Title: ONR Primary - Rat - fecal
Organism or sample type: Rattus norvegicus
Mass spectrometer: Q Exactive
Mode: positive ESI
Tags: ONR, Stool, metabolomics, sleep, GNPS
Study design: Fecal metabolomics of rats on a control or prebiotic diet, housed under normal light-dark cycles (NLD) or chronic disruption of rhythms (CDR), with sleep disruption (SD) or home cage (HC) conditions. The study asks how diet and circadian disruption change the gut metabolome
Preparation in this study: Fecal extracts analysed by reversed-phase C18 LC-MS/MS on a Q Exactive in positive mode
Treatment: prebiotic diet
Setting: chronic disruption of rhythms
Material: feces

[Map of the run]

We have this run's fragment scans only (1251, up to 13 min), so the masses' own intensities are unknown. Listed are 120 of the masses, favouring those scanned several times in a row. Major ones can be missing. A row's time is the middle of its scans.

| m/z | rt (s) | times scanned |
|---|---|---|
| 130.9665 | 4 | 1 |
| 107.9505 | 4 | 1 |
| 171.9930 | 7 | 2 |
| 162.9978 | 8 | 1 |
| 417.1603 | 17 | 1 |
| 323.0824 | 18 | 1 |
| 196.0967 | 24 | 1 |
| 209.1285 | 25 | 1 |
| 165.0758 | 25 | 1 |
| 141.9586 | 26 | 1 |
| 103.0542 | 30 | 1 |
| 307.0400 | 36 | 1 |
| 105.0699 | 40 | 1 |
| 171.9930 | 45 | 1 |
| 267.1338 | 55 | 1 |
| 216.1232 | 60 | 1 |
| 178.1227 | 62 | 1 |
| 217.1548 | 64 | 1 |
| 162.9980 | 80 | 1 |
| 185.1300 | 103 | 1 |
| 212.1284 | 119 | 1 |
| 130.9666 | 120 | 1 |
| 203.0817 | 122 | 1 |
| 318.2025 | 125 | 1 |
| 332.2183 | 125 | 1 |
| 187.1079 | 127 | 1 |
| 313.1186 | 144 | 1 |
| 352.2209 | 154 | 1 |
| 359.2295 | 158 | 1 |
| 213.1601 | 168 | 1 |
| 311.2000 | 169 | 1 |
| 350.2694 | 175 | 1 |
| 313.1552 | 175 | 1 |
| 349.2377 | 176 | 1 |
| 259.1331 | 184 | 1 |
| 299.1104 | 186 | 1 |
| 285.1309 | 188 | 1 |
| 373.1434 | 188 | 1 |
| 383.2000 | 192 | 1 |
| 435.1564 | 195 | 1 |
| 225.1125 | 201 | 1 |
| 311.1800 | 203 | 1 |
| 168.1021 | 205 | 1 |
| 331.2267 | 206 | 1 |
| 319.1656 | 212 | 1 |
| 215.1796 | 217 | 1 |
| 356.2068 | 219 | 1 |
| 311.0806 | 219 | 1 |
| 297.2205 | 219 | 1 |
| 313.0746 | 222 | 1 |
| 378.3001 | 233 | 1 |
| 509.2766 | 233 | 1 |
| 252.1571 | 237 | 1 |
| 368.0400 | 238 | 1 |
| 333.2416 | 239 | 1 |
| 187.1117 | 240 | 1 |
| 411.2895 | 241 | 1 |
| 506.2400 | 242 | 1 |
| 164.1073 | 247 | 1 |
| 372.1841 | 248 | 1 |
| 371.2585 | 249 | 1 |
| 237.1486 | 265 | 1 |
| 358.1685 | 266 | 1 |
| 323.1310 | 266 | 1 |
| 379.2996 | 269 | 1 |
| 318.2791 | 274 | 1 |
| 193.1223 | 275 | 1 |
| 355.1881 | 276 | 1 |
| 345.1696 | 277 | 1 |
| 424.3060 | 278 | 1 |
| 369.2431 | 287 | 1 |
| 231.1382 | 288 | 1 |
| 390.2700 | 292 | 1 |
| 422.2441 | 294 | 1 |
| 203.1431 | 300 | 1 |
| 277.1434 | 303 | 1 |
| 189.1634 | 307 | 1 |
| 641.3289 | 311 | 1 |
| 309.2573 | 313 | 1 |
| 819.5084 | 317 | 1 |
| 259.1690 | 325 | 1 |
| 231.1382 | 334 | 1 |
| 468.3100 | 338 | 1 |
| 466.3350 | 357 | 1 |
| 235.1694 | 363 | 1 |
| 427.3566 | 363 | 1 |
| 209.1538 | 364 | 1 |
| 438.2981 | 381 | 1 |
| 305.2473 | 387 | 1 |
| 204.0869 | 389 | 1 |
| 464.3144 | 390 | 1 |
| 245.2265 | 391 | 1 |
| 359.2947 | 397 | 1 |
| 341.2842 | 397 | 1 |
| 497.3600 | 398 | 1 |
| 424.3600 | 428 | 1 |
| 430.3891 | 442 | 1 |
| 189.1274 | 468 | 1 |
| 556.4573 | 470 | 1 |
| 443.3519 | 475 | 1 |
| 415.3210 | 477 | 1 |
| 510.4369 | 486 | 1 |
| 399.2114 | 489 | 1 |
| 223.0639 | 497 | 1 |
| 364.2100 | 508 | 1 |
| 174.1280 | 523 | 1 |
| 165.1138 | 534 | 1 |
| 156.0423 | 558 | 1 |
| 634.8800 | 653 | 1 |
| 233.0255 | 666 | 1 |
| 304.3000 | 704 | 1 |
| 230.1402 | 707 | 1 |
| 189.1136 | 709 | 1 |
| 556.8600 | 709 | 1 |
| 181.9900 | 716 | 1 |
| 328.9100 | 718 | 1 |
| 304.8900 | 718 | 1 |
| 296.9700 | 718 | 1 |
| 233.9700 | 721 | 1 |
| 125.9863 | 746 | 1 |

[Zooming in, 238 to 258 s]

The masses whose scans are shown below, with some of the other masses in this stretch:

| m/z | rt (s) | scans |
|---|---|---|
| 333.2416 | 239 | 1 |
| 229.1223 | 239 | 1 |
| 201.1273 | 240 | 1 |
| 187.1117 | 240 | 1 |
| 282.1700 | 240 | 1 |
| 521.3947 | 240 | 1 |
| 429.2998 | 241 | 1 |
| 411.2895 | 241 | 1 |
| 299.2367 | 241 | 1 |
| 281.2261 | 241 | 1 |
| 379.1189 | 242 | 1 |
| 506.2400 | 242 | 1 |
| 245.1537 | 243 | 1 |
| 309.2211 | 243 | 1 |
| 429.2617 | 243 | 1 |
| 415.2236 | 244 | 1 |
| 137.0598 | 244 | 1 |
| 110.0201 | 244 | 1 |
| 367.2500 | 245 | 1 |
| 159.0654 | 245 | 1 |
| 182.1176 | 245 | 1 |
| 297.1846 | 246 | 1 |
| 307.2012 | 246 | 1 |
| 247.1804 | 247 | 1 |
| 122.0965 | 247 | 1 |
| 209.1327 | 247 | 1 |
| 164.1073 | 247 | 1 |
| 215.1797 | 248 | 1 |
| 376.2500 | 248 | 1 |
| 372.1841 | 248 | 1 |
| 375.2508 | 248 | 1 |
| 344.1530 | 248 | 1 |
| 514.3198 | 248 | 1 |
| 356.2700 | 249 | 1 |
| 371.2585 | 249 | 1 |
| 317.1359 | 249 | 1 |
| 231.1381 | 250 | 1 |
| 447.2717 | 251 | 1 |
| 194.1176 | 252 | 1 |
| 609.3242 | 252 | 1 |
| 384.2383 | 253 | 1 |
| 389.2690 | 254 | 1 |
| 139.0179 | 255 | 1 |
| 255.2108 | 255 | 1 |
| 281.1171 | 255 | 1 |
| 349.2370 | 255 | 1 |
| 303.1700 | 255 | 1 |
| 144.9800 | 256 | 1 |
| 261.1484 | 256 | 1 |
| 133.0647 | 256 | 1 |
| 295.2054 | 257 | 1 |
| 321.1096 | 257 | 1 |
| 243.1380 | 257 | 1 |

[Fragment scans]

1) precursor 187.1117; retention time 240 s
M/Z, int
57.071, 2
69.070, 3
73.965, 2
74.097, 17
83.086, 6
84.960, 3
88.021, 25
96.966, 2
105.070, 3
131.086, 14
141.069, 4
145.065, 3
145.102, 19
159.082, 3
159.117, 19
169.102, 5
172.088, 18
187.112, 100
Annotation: Losses from the precursor: H2O to 169.102, CO to 159.117, C2H2O to 145.102, C2H6O to 141.069. Tentative composition C13H15O+. Confidence 0.78.

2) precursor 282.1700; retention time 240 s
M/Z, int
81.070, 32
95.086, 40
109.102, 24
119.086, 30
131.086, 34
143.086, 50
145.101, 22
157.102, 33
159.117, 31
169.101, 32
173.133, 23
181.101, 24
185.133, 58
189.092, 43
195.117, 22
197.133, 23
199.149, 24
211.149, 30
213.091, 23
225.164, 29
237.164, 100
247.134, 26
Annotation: Losses from the precursor: H2O + NH3 to 247.134. C15H24NO4+; most likely C15H20O4 as [M+NH4]+. No structure assigned. Confidence 0.98.

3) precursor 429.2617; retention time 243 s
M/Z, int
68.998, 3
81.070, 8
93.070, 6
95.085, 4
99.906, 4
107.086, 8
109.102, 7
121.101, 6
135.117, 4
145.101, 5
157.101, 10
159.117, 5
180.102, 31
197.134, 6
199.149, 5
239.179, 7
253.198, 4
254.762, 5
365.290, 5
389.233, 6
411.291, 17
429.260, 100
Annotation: C24H38NaO5+; most likely C24H38O5 as [M+Na]+. No structure assigned.

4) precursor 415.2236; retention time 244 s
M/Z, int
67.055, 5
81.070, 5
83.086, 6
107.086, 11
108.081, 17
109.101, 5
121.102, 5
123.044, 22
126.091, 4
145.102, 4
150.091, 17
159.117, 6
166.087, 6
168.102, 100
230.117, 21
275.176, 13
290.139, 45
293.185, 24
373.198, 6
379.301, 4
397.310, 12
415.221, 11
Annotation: Tentative composition C23H31N2O5+. Confidence 0.50.

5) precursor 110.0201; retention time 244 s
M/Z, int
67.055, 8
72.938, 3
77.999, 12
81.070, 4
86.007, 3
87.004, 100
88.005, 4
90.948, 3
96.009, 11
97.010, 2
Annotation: Reads as inorganic or metal-containing ion. A better scan would help confirm this. Confidence 0.90.

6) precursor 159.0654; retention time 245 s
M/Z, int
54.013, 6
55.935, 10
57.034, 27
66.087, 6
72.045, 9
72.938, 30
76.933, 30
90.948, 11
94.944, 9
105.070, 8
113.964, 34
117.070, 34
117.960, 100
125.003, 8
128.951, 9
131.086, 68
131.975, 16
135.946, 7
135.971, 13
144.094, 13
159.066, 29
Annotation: Tentative composition C7H11O4+. A better scan would help confirm this.

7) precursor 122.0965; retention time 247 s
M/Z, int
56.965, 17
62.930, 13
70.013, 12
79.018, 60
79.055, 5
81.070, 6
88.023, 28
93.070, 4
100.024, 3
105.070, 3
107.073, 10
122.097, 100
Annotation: C8H12N+; most likely C8H11N as [M+H]+. No structure assigned. Some main peaks are unassigned, so the spectrum may be mixed.

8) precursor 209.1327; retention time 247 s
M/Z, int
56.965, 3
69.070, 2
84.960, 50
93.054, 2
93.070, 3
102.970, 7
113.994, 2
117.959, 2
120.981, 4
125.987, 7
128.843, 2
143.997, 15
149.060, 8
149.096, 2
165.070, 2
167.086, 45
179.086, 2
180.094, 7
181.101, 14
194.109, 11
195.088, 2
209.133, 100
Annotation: Losses from the precursor: C2H4 to 181.101, C3H6 to 167.086. Tentative composition C16H17+.

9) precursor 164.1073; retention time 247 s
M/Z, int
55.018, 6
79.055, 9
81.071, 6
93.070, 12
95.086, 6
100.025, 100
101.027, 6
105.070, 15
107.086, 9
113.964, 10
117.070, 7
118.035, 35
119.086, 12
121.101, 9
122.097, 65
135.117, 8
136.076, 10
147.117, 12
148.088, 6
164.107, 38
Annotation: Losses from the precursor: C2H4 to 136.076, C2H2O to 122.097, CH3NO to 119.086. Ion formula C10H14NO+; adduct and structure open.

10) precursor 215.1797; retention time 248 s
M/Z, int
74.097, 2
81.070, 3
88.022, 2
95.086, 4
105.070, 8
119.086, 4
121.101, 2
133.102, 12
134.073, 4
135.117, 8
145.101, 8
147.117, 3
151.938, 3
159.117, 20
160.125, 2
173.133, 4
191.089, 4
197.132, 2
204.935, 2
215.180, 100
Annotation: Losses from the precursor: C3H6 to 173.133, C4H8 to 159.117, C5H8 to 147.117. Ion formula C16H23+; adduct and structure open. A better scan would help confirm this. Confidence 0.98.

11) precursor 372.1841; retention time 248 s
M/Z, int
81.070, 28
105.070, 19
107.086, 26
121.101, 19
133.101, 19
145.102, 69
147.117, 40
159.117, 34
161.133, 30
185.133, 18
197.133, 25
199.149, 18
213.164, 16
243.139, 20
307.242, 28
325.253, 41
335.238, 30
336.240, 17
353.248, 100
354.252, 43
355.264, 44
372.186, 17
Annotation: By mass alone: 161.133 C12H17+, 159.117 C12H15+, 147.117 C11H15+, 145.102 C11H13+, 81.070 C6H9+.

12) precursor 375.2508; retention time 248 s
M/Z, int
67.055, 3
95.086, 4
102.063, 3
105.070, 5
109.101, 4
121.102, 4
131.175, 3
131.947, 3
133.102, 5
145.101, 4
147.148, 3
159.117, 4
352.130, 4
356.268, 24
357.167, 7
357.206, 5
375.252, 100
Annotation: Tentative composition C21H36NaO4+. A better scan would help confirm this.

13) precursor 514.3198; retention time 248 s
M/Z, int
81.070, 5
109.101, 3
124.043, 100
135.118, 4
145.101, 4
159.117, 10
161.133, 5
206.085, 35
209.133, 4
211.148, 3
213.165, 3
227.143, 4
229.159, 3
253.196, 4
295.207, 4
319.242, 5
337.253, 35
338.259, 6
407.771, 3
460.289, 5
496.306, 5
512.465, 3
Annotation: Tentatively CC(CCC(=O)NCCS(C)(=O)=O)C1CCC2C3C(O)CC4CC(O)CCC4(C)C3CC(O)C12C or a related isomer (C27H47NO6S, [M+H]+). Confidence 0.51.
Structure candidates for C27H47NO6S [M+H]+, most likely first:
25% CC(CCC(=O)NCCS(C)(=O)=O)C1CCC2C3C(O)CC4CC(O)CCC4(C)C3CC(O)C12C
6% CC(CCC(=O)NCCS(C)(=O)=O)C1CCC2C3C(O)C(O)C4CC(O)CCC4(C)C3CCC12C (in silico)
69% not listed

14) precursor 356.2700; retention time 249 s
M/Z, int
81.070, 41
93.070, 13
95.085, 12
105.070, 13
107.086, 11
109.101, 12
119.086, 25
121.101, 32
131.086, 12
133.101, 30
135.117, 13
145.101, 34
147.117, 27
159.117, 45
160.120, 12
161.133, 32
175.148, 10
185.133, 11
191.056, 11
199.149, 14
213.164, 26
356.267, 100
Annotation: By mass alone: 161.133 C12H17+, 159.117 C12H15+, 145.101 C11H13+, 121.101 C9H13+, 81.070 C6H9+. Candidate ion formulas, none certain: C22H34N3O+ 0.49.

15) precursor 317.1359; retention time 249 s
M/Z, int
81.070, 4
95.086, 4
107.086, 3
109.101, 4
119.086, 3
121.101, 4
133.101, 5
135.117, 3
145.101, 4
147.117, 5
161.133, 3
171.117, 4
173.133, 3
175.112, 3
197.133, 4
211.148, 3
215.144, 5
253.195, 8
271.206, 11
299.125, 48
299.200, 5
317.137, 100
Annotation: Losses from the precursor: H2O to 299.125. C16H22NaO5+; most likely C16H22O5 as [M+Na]+. No structure assigned. Confidence 0.76.

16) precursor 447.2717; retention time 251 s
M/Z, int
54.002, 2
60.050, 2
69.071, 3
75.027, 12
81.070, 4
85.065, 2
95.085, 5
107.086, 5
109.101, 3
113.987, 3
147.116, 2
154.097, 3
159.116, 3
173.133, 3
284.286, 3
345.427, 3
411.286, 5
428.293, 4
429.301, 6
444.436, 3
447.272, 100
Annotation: Tentative composition C24H40NaO6+.

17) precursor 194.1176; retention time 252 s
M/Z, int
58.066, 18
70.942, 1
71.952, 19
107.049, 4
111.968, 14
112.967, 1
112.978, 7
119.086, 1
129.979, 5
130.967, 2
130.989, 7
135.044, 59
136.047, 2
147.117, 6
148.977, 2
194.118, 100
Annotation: Losses from the precursor: C3H9N to 135.044. C11H16NO2+; most likely C11H16NO2 as [M]+. No structure assigned. Confidence 0.81.
Structure candidates for C11H16NO2 [M]+, most likely first:
48% (4-carboxyphenyl)methyl-trimethylazanium, C[N+](C)(C)Cc1ccc(C(=O)O)cc1
3% (3-carboxyphenyl)methyl-trimethylazanium, C[N+](C)(C)Cc1cccc(C(=O)O)c1
49% not listed

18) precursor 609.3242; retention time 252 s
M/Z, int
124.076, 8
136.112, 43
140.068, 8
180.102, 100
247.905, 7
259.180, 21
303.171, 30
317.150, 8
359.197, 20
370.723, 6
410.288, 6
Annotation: By mass alone: 136.112 C9H14N+, 124.076 C7H10NO+.

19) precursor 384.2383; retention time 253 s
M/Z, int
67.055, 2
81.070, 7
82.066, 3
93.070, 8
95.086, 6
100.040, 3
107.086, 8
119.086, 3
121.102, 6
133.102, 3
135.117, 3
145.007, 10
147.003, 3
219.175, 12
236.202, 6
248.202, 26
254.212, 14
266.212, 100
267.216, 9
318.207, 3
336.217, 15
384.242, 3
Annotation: Tentative composition C20H34NO6+. Confidence 0.76.

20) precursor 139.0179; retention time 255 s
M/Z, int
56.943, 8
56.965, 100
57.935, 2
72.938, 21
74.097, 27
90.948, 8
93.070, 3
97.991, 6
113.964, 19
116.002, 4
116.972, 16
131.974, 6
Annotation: Reads as inorganic or metal-containing ion. Confidence 0.80.

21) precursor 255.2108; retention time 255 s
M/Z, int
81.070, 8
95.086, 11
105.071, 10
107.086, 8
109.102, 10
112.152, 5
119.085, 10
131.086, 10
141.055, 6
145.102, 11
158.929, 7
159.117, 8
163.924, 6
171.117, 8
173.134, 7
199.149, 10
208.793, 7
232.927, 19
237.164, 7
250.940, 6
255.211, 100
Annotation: Losses from the precursor: C4H8 to 199.149. C19H27+; most likely C19H30O2 as [M+H-2H2O]+. No structure assigned. Confidence 0.72.
Structure candidates for C19H30O2 [M+H-2H2O]+, most likely first:
8% CC12C=CCC1C1C(O)CC3CC(O)CCC3(C)C1CC2
3% CC12CCC3C(CCC4CC(O)CCC43C)C1C=CC2O (in silico)
89% not listed

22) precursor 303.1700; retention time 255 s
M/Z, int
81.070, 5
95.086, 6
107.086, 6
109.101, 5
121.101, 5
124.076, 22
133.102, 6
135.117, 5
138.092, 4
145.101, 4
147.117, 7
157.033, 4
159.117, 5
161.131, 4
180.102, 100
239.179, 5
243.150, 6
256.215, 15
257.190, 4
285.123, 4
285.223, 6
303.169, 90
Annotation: By mass alone: 147.117 C11H15+, 133.102 C10H13+, 124.076 C7H10NO+, 107.086 C8H11+, 95.086 C7H11+. Candidate ion formulas, none certain: C17H23N2O3+ 0.27.

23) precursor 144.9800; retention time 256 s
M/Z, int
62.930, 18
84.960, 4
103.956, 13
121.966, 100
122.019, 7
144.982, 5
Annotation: Reads as inorganic or metal-containing ion. Confidence 0.80.

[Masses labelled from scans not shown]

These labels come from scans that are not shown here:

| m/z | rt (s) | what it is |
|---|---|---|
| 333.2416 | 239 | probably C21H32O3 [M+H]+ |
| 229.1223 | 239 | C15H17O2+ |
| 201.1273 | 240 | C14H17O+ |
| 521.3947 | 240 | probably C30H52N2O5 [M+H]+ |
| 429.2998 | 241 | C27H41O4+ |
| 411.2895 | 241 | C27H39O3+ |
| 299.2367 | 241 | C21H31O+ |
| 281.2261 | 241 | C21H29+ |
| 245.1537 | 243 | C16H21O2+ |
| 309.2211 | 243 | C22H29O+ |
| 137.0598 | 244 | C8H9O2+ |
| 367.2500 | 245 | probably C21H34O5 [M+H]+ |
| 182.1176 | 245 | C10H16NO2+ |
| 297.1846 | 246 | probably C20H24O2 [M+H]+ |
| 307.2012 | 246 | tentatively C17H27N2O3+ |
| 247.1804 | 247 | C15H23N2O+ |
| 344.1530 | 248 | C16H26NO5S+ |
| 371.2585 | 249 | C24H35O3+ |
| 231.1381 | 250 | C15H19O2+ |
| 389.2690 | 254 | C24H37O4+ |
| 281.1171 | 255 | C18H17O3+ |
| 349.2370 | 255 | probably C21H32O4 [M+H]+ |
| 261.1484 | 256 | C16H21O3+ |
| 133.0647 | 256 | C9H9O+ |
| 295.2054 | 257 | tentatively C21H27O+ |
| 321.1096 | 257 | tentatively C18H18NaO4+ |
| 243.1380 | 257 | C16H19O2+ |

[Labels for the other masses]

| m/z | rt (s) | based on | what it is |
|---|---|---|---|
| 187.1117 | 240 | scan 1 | tentatively C13H15O+ |
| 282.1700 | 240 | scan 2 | probably C15H20O4 [M+NH4]+ |
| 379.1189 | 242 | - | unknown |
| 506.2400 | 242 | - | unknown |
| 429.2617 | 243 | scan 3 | probably C24H38O5 [M+Na]+ |
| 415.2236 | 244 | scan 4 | tentatively C23H31N2O5+ |
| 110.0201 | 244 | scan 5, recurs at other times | probably an inorganic or metal-containing ion (perhaps background, or a peak's tail) |
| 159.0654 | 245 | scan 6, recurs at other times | tentatively C7H11O4+ (perhaps background, or a peak's tail) |
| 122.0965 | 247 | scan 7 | probably C8H11N [M+H]+ (the spectrum may be mixed) |
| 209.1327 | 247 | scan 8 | tentatively C16H17+ |
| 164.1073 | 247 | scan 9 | probably C10H14NO+ |
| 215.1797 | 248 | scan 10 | probably C16H23+ |
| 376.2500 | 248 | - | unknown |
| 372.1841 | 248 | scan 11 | unknown |
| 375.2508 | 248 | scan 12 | tentatively C21H36NaO4+ |
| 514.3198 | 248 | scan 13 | tentatively CC(CCC(=O)NCCS(C)(=O)=O)C1CCC2C3C(O)CC4CC(O)CCC4(C)C3CC(O)C12C or an isomer, C27H47NO6S [M+H]+ |
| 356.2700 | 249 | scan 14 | unknown |
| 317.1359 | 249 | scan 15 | probably C16H22O5 [M+Na]+ |
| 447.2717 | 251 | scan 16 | tentatively C24H40NaO6+ |
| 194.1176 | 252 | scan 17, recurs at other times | probably C11H16NO2 [M]+ (perhaps background, or a peak's tail) |
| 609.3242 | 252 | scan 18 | unknown |
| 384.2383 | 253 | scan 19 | tentatively C20H34NO6+ |
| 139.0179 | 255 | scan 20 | probably an inorganic or metal-containing ion |
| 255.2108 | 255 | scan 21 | probably C19H30O2 [M+H-2H2O]+ |
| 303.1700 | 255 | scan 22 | unknown |
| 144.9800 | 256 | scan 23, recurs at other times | probably an inorganic or metal-containing ion (perhaps background, or a peak's tail) |